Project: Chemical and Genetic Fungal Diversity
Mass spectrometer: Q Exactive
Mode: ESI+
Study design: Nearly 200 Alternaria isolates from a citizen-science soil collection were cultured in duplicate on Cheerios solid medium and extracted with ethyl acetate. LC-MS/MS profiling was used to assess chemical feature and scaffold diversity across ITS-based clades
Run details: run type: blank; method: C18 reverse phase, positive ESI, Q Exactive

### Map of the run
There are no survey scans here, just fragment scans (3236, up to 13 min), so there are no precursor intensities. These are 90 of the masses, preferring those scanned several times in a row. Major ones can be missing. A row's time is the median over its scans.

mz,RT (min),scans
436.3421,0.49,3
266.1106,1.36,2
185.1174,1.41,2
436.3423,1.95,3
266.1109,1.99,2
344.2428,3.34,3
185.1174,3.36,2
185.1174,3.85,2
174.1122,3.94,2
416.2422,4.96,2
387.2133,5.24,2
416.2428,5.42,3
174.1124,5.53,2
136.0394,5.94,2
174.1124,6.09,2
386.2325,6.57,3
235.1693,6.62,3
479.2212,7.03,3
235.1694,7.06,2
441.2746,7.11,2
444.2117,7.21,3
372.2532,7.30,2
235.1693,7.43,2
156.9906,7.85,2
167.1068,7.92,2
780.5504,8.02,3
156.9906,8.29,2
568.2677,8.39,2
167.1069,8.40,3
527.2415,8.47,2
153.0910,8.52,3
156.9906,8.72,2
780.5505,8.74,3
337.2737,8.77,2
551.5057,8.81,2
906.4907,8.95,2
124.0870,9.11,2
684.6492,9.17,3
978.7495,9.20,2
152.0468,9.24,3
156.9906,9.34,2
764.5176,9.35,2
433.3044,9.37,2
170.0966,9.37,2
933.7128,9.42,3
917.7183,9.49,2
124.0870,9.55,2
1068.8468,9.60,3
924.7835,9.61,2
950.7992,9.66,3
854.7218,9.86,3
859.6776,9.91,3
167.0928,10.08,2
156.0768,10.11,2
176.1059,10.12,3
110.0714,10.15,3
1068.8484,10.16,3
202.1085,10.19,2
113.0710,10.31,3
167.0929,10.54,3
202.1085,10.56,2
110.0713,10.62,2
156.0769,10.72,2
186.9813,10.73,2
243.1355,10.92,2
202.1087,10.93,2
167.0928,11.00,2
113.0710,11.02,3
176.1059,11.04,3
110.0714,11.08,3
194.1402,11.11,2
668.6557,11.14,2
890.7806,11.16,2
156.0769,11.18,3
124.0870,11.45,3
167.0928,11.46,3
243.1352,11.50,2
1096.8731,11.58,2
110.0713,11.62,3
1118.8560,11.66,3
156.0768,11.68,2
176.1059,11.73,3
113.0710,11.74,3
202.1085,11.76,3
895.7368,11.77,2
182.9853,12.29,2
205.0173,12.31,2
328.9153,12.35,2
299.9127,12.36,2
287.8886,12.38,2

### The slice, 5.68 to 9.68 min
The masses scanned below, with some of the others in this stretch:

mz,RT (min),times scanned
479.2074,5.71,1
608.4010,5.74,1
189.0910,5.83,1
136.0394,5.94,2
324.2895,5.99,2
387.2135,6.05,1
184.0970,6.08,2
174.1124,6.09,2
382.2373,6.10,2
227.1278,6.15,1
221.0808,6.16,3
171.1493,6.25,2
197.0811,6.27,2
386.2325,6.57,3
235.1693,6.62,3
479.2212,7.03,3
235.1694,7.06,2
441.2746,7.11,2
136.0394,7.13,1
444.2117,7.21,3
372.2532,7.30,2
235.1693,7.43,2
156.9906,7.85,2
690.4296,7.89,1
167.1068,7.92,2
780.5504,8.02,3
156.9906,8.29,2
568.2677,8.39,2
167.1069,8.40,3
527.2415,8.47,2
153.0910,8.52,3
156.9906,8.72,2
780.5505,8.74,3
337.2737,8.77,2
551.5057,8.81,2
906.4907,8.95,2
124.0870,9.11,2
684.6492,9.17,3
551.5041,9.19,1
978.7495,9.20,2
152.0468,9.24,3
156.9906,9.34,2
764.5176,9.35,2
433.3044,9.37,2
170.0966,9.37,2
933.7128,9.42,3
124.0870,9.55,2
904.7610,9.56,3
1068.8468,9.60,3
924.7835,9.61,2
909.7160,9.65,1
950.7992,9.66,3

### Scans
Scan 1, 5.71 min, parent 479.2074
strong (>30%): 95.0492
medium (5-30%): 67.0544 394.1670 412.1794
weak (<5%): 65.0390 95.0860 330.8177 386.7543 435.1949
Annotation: Tentatively bisorbibutenolide, CC=CC=CC(=O)C1C(C2(C)OC(=O)C(C)=C2O)C2C(=C(O)C=CC=CC)C(=O)C1(C)C(=O)C2(C)O or a related isomer (C28H32O8, [M+H-H2O]+). Class: Organooxygen compounds.
Structure candidates for C28H32O8 [M+H-H2O]+, most likely first: bisorbibutenolide, CC=CC=CC(=O)C1C(C2(C)OC(=O)C(C)=C2O)C2C(=C(O)C=CC=CC)C(=O)C1(C)C(=O)C2(C)O (47%) | none of these (53%)
Peak formulas, by exact mass: m/z 67.0544 C5H7+ | m/z 95.0492 C6H7O+

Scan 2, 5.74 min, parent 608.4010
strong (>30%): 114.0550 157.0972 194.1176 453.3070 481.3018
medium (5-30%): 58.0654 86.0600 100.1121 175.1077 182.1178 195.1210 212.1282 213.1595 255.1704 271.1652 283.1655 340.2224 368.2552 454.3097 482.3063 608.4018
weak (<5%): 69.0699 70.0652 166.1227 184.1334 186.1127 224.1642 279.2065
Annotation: Likely formula C31H53N5O7 ([M+H]+, ion C31H54N5O7+). Class: Peptidomimetics.
Structure candidates for C31H53N5O7 [M+H]+, most likely first: CCC(C)C1NC(=O)C2CCCN2C(=O)C(C(C)CC)OC(=O)CCNC(=O)C(C)N(C)C(=O)C(C(C)CC)N(C)C1=O (7%) | CCC(C)C1N=C(O)C2CCCN2C(=O)C(CC(C)C)OC(=O)CCN=C(O)C(C)N(C)C(=O)C(C(C)CC)N(C)C1=O (6%) | none of these (87%)
Peak formulas, by exact mass: m/z 58.0654 C3H8N+ | m/z 86.0600 C4H8NO+ | m/z 100.1121 C6H14N+ | m/z 114.0550 C5H8NO2+ | m/z 157.0972 C7H13N2O2+ | m/z 166.1227 C10H16NO+ | m/z 175.1077 C7H15N2O3+ | m/z 182.1178 C10H16NO2+ | m/z 186.1127 C9H16NO3+ | m/z 194.1176 C11H16NO2+ | m/z 212.1282 C11H18NO3+ | m/z 213.1595 C11H21N2O2+ | m/z 255.1704 C13H23N2O3+ | m/z 271.1652 C13H23N2O4+ | m/z 283.1655 C14H23N2O4+ | m/z 340.2224 C17H30N3O4+ | m/z 368.2552 C19H34N3O4+ | m/z 453.3070 C23H41N4O5+ (loss of C8H13NO2) | m/z 481.3018 C24H41N4O6+ (loss of C7H13NO) | m/z 608.4018 C31H54N5O7+ (precursor)

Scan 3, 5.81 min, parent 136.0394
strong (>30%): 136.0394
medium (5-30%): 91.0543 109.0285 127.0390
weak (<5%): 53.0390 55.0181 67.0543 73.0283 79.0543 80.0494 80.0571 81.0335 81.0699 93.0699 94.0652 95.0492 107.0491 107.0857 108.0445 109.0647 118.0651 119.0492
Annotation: Ion formula C7H6NO2+; adduct and structure open.

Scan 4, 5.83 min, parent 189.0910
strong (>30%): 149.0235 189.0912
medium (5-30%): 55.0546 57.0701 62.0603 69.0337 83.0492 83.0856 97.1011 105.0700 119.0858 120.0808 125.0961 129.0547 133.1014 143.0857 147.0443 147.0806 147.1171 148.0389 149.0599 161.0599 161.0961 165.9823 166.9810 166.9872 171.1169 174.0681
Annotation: Ion formula C12H13O2+; adduct and structure open.

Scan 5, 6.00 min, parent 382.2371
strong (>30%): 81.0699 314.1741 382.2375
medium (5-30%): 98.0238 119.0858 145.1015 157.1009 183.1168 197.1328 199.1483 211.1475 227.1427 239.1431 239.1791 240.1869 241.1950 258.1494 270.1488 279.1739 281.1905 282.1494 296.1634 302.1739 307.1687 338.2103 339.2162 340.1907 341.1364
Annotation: Ion formula C24H32NO3+; adduct and structure open.
Peak formulas, by exact mass: m/z 81.0699 C6H9+ | m/z 98.0238 C4H4NO2+ | m/z 119.0858 C9H11+ | m/z 145.1015 C11H13+ | m/z 157.1009 C12H13+ | m/z 183.1168 C14H15+ (loss of C10H17NO3) | m/z 197.1328 C15H17+ (loss of C9H15NO3) | m/z 199.1483 C15H19+ (loss of C9H13NO3) | m/z 211.1475 C16H19+ (loss of C8H13NO3) | m/z 227.1427 C16H19O+ (loss of C8H13NO2) | m/z 239.1431 C17H19O+ (loss of C7H13NO2) | m/z 239.1791 C18H23+ (loss of C6H9NO3) | m/z 240.1869 C18H24+• | m/z 241.1950 C18H25+ (loss of C6H7NO3) | m/z 258.1494 C16H20NO2+ (loss of C8H12O) | m/z 270.1488 C17H20NO2+ (loss of C7H12O) | m/z 279.1739 C20H23O+ (loss of C4H9NO2) | m/z 281.1905 C20H25O+ (loss of C4H7NO2) | m/z 282.1494 C18H20NO2+ (loss of C6H12O) | m/z 307.1687 C21H23O2+ (loss of C3H9NO) | m/z 314.1741 C19H24NO3+ (loss of C5H8) | m/z 340.1907 C21H26NO3+ (loss of C3H6) | m/z 382.2375 C24H32NO3+ (precursor)

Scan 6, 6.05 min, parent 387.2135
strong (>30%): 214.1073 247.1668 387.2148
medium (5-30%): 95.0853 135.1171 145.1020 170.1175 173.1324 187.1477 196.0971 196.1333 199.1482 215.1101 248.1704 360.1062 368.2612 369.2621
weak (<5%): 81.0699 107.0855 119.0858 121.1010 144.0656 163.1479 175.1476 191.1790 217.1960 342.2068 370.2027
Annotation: Likely formula C21H32O5 ([M+Na]+, ion C21H32NaO5+).

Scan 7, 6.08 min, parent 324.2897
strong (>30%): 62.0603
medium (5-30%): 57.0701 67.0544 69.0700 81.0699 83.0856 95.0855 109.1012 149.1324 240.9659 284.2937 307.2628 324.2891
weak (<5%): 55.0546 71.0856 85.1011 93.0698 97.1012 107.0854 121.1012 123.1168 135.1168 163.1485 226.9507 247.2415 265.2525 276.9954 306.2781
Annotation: Lipid NAE 18:2 (C20H37NO2, [M+H]+); chains and positions are not fixed.
Peak formulas, by exact mass: m/z 57.0701 C4H9+ | m/z 62.0603 C2H8NO+ | m/z 67.0544 C5H7+ | m/z 69.0700 C5H9+ | m/z 81.0699 C6H9+ | m/z 83.0856 C6H11+ | m/z 85.1011 C6H13+ | m/z 93.0698 C7H9+ | m/z 95.0855 C7H11+ | m/z 97.1012 C7H13+ | m/z 109.1012 C8H13+ | m/z 121.1012 C9H13+ | m/z 123.1168 C9H15+ | m/z 135.1168 C10H15+ (loss of C10H23NO2) | m/z 149.1324 C11H17+ (loss of C9H21NO2) | m/z 265.2525 C18H33O+ (loss of C2H5NO) | m/z 307.2628 C20H35O2+ (loss of NH3) | m/z 324.2891 C20H38NO2+ (precursor)

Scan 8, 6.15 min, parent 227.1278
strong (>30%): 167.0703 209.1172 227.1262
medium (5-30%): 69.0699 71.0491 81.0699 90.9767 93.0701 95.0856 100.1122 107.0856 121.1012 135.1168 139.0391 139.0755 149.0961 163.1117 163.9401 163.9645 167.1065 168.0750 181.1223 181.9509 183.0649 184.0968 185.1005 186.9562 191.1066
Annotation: Tentative composition C12H19O4+.
Peak formulas, by exact mass: m/z 69.0699 C5H9+ (loss of C7H10O4) | m/z 71.0491 C4H7O+ (loss of C8H12O3) | m/z 81.0699 C6H9+ (loss of C6H10O4) | m/z 93.0701 C7H9+ (loss of C5H10O4) | m/z 95.0856 C7H11+ (loss of C5H8O4) | m/z 107.0856 C8H11+ (loss of C4H8O4) | m/z 121.1012 C9H13+ (loss of C3H6O4) | m/z 135.1168 C10H15+ (loss of C2H4O4) | m/z 139.0391 C7H7O3+ (loss of C5H12O) | m/z 139.0755 C8H11O2+ (loss of C4H8O2) | m/z 149.0961 C10H13O+ (loss of C2H6O3) | m/z 163.1117 C11H15O+ (loss of CH2O2 + H2O) | m/z 167.0703 C9H11O3+ (loss of C3H8O) | m/z 167.1065 C10H15O2+ (loss of C2H4O2) | m/z 181.1223 C11H17O2+ (loss of CH2O2) | m/z 183.0649 C9H11O4+ (loss of C3H8) | m/z 191.1066 C12H15O2+ (loss of 2 H2O) | m/z 209.1172 C12H17O3+ (loss of H2O) | m/z 227.1262 C12H19O4+ (precursor)

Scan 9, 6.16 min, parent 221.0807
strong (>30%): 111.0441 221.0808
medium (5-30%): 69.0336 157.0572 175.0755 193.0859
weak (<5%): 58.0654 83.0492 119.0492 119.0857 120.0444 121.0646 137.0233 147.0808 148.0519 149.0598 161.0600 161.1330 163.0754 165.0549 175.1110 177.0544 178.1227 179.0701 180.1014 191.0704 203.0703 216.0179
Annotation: Ion formula C12H13O4+; adduct and structure open.
Peak formulas, by exact mass: m/z 69.0336 C4H5O+ (loss of C8H8O3) | m/z 83.0492 C5H7O+ (loss of C7H6O3) | m/z 111.0441 C6H7O2+ (loss of C6H6O2) | m/z 119.0492 C8H7O+ (loss of C4H6O3) | m/z 119.0857 C9H11+ (loss of C3H2O4) | m/z 121.0646 C8H9O+ (loss of C4H4O3) | m/z 137.0233 C7H5O3+ (loss of C5H8O) | m/z 147.0808 C10H11O+ (loss of C2H2O3) | m/z 149.0598 C9H9O2+ (loss of C3H4O2) | m/z 161.0600 C10H9O2+ (loss of C2H4O2) | m/z 163.0754 C10H11O2+ (loss of C2H2O2) | m/z 165.0549 C9H9O3+ (loss of C3H4O) | m/z 175.0755 C11H11O2+ (loss of CH2O2) | m/z 177.0544 C10H9O3+ (loss of C2H4O) | m/z 179.0701 C10H11O3+ (loss of C2H2O) | m/z 191.0704 C11H11O3+ (loss of CH2O) | m/z 193.0859 C11H13O3+ (loss of CO) | m/z 203.0703 C12H11O3+ (loss of H2O) | m/z 221.0808 C12H13O4+ (precursor)

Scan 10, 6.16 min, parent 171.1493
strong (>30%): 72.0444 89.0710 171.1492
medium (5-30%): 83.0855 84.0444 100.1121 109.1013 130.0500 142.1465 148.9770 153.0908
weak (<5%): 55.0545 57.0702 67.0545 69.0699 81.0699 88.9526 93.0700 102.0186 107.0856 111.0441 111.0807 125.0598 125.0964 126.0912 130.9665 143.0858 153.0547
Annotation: Likely formula C9H18N2O ([M+H]+, ion C9H19N2O+).
Structure candidates for C9H18N2O [M+H]+, most likely first: 3-Cyclohexyl-1,1-dimethylurea, CN(C)C(=O)NC1CCCCC1 (14%) | none of these (86%)
Peak formulas, by exact mass: m/z 55.0545 C4H7+ (loss of C5H12N2O) | m/z 57.0702 C4H9+ (loss of C5H10N2O) | m/z 69.0699 C5H9+ (loss of C4H10N2O) | m/z 72.0444 C3H6NO+ (loss of C6H13N) | m/z 81.0699 C6H9+ (loss of C3H10N2O) | m/z 83.0855 C6H11+ (loss of C3H8N2O) | m/z 84.0444 C4H6NO+ (loss of C5H13N) | m/z 89.0710 C3H9N2O+ (loss of C6H10) | m/z 100.1121 C6H14N+ (loss of C3H5NO) | m/z 107.0856 C8H11+ | m/z 109.1013 C8H13+ (loss of CH6N2O) | m/z 111.0807 C7H11O+ (loss of C2H8N2) | m/z 125.0964 C8H13O+ (loss of CH6N2) | m/z 171.1492 C9H19N2O+ (precursor)

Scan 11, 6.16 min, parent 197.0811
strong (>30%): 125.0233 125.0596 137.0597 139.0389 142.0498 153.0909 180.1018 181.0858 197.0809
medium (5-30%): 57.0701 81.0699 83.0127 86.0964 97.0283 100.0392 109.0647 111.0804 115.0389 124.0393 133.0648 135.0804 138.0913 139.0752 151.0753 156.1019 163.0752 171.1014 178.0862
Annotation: Ion formula C10H13O4+; adduct and structure open.
Peak formulas, by exact mass: m/z 57.0701 C4H9+ (loss of C6H4O4) | m/z 81.0699 C6H9+ (loss of C4H4O4) | m/z 83.0127 C4H3O2+ (loss of C6H10O2) | m/z 97.0283 C5H5O2+ (loss of C5H8O2) | m/z 109.0647 C7H9O+ (loss of C3H4O3) | m/z 111.0804 C7H11O+ (loss of C3H2O3) | m/z 115.0389 C5H7O3+ (loss of C5H6O) | m/z 125.0233 C6H5O3+ (loss of C4H8O) | m/z 125.0596 C7H9O2+ (loss of C3H4O2) | m/z 133.0648 C9H9O+ (loss of CH2O2 + H2O) | m/z 135.0804 C9H11O+ (loss of CH2O3) | m/z 137.0597 C8H9O2+ (loss of C2H4O2) | m/z 139.0389 C7H7O3+ (loss of C3H6O) | m/z 139.0752 C8H11O2+ (loss of C2H2O2) | m/z 151.0753 C9H11O2+ (loss of CH2O2) | m/z 153.0909 C9H13O2+ (loss of CO2) | m/z 197.0809 C10H13O4+ (precursor)

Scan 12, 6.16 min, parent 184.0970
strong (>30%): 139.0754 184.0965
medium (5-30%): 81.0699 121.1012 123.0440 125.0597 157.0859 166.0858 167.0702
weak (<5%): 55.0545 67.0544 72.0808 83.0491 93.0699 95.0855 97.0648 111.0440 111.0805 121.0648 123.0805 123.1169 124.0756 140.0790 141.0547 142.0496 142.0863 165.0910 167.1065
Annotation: Ion formula C9H14NO3+; adduct and structure open.
Peak formulas, by exact mass: m/z 55.0545 C4H7+ (loss of C5H7NO3) | m/z 67.0544 C5H7+ (loss of C4H7NO3) | m/z 72.0808 C4H10N+ (loss of C5H4O3) | m/z 81.0699 C6H9+ (loss of C3H5NO3) | m/z 83.0491 C5H7O+ (loss of C4H7NO2) | m/z 93.0699 C7H9+ (loss of C2H5NO3) | m/z 95.0855 C7H11+ (loss of C2H3NO3) | m/z 97.0648 C6H9O+ (loss of C3H5NO2) | m/z 111.0440 C6H7O2+ (loss of C3H7NO) | m/z 111.0805 C7H11O+ (loss of C2H3NO2) | m/z 121.0648 C8H9O+ (loss of CH5NO2) | m/z 123.0440 C7H7O2+ (loss of C2H7NO) | m/z 123.0805 C8H11O+ (loss of CH3NO2) | m/z 124.0756 C7H10NO+ (loss of C2H4O2) | m/z 125.0597 C7H9O2+ (loss of C2H5NO) | m/z 139.0754 C8H11O2+ (loss of CH3NO) | m/z 141.0547 C7H9O3+ (loss of C2H5N) | m/z 142.0496 C6H8NO3+ (loss of C3H6) | m/z 142.0863 C7H12NO2+ (loss of C2H2O) | m/z 157.0859 C8H13O3+ (loss of HCN) | m/z 166.0858 C9H12NO2+ (loss of H2O) | m/z 167.0702 C9H11O3+ (loss of NH3) | m/z 184.0965 C9H14NO3+ (precursor)

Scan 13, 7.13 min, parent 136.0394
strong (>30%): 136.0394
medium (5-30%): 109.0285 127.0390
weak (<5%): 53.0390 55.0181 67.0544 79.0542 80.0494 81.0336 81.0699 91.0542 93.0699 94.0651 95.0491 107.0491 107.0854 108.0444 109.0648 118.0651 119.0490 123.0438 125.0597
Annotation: Ion formula C7H6NO2+; adduct and structure open.

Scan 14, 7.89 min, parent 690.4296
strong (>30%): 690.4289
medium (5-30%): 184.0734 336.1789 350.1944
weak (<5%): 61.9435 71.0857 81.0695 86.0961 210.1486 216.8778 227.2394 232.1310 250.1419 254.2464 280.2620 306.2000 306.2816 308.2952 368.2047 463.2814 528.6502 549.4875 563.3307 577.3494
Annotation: C35H61N3O9, [M+Na]+: Enniatin A1 or an isomer (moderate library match). CCC(C)C1C(=O)OC(C(C)C)C(=O)N(C)C(C(C)CC)C(=O)OC(C(C)C)C(=O)N(C)C(C(C)C)C(=O)OC(C(C)C)C(=O)N1C. Compound class: Organic acids and derivatives / Peptidomimetics.
Peak formulas, by exact mass: m/z 232.1310 C12H19NNaO2+ | m/z 336.1789 C16H27NNaO5+ | m/z 350.1944 C17H29NNaO5+ | m/z 563.3307 C28H48N2NaO8+ (loss of C7H13NO) | m/z 690.4289 C35H61N3NaO9+ (precursor)

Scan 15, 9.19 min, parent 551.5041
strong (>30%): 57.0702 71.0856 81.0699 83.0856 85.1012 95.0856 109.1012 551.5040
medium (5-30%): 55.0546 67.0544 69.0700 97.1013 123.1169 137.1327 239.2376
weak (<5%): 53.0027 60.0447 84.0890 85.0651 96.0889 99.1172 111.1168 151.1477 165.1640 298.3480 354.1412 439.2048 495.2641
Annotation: Ion formula C35H67O4+; adduct and structure open. Class: Glycerolipids.
Peak formulas, by exact mass: m/z 55.0546 C4H7+ | m/z 57.0702 C4H9+ | m/z 67.0544 C5H7+ | m/z 69.0700 C5H9+ | m/z 71.0856 C5H11+ | m/z 81.0699 C6H9+ | m/z 83.0856 C6H11+ | m/z 85.1012 C6H13+ | m/z 95.0856 C7H11+ | m/z 97.1013 C7H13+ | m/z 109.1012 C8H13+ | m/z 123.1169 C9H15+ | m/z 137.1327 C10H17+ | m/z 239.2376 C16H31O+ | m/z 551.5040 C35H67O4+ (precursor)

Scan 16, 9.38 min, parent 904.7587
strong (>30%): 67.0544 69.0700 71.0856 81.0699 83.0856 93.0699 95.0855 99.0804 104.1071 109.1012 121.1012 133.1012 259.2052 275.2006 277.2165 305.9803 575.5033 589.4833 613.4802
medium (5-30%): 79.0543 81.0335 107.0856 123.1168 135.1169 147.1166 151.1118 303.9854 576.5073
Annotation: Ion formula C55H102NO8+; adduct and structure open.
Peak formulas, by exact mass: m/z 67.0544 C5H7+ | m/z 69.0700 C5H9+ | m/z 71.0856 C5H11+ | m/z 79.0543 C6H7+ | m/z 81.0335 C5H5O+ | m/z 81.0699 C6H9+ | m/z 83.0856 C6H11+ | m/z 93.0699 C7H9+ | m/z 95.0855 C7H11+ | m/z 99.0804 C6H11O+ | m/z 107.0856 C8H11+ | m/z 109.1012 C8H13+ | m/z 121.1012 C9H13+ | m/z 123.1168 C9H15+ | m/z 133.1012 C10H13+ | m/z 135.1169 C10H15+ | m/z 147.1166 C11H15+ | m/z 151.1118 C10H15O+ | m/z 259.2052 C18H27O+ | m/z 275.2006 C18H27O2+ | m/z 277.2165 C18H29O2+ | m/z 575.5033 C37H67O4+ | m/z 589.4833 C37H65O5+

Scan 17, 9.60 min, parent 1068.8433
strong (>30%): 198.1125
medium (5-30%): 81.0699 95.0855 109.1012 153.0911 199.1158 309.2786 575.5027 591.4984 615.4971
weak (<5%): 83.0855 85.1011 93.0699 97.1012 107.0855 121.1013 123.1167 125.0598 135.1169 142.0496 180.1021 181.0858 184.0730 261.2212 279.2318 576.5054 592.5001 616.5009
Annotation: Low-mass fragments fit 153.0911 C9H13O2+, 109.1012 C8H13+, 95.0855 C7H11+, 81.0699 C6H9+.

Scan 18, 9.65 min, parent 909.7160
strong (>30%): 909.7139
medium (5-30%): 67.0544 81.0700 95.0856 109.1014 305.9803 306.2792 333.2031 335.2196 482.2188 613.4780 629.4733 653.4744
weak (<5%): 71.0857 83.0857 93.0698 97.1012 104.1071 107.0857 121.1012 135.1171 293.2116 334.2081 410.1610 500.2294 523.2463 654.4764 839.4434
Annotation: Tentative composition C55H98NaO8+.
Peak formulas, by exact mass: m/z 67.0544 C5H7+ | m/z 71.0857 C5H11+ | m/z 81.0700 C6H9+ | m/z 83.0857 C6H11+ | m/z 93.0698 C7H9+ | m/z 95.0856 C7H11+ | m/z 97.1012 C7H13+ | m/z 107.0857 C8H11+ | m/z 109.1014 C8H13+ | m/z 121.1012 C9H13+ | m/z 135.1171 C10H15+ | m/z 293.2116 C18H29O3+ | m/z 333.2031 C18H30NaO4+ | m/z 335.2196 C18H32NaO4+ | m/z 629.4733 C37H66NaO6+ | m/z 653.4744 C39H66NaO6+ | m/z 909.7139 C55H98NaO8+ (precursor)

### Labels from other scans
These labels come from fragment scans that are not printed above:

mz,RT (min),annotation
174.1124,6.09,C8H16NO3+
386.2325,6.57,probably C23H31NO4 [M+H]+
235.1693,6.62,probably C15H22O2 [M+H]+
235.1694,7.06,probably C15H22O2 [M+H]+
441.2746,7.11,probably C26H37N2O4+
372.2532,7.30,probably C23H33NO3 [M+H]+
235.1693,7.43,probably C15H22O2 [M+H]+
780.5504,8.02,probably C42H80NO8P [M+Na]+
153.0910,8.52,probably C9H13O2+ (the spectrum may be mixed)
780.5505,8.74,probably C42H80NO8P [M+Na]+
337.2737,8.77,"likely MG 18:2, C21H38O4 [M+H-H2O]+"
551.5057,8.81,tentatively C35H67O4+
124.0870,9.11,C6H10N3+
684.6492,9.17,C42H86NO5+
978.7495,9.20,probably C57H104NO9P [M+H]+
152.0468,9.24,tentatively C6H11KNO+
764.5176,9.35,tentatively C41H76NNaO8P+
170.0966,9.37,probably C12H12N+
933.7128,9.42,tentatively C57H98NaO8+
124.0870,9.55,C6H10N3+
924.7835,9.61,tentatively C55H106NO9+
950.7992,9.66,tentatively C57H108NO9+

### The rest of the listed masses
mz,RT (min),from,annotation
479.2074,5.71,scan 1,"tentatively bisorbibutenolide or an isomer, C28H32O8 [M+H-H2O]+"
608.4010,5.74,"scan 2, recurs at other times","probably C31H53N5O7 [M+H]+ (perhaps background, or a peak's tail)"
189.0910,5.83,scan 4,probably C12H13O2+
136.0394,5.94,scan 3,probably C7H6NO2+
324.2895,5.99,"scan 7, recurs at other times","NAE 18:2, C20H37NO2 [M+H]+ (perhaps background, or a peak's tail)"
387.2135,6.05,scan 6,probably C21H32O5 [M+Na]+
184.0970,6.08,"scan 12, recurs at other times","C9H14NO3+ (perhaps background, or a peak's tail)"
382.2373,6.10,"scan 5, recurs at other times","C24H32NO3+ (perhaps background, or a peak's tail)"
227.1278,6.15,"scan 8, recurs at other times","tentatively C12H19O4+ (perhaps background, or a peak's tail)"
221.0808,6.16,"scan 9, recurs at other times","C12H13O4+ (perhaps background, or a peak's tail)"
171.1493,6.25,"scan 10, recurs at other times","probably C9H18N2O [M+H]+ (perhaps background, or a peak's tail)"
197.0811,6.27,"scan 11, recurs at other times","C10H13O4+ (perhaps background, or a peak's tail)"
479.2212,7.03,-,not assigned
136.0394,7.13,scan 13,probably C7H6NO2+
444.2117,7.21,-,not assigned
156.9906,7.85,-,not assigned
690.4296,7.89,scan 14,"tentatively Enniatin A1 or an isomer, C35H61N3O9 [M+Na]+"
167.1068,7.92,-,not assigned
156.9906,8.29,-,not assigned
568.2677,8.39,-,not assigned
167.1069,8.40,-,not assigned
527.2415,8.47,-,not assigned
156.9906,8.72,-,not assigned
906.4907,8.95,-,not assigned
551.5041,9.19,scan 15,C35H67O4+
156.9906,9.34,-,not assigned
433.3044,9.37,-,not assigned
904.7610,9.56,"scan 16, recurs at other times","C55H102NO8+ (perhaps background, or a peak's tail)"
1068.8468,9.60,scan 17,not assigned
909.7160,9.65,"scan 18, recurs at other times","tentatively C55H98NaO8+ (perhaps background, or a peak's tail)"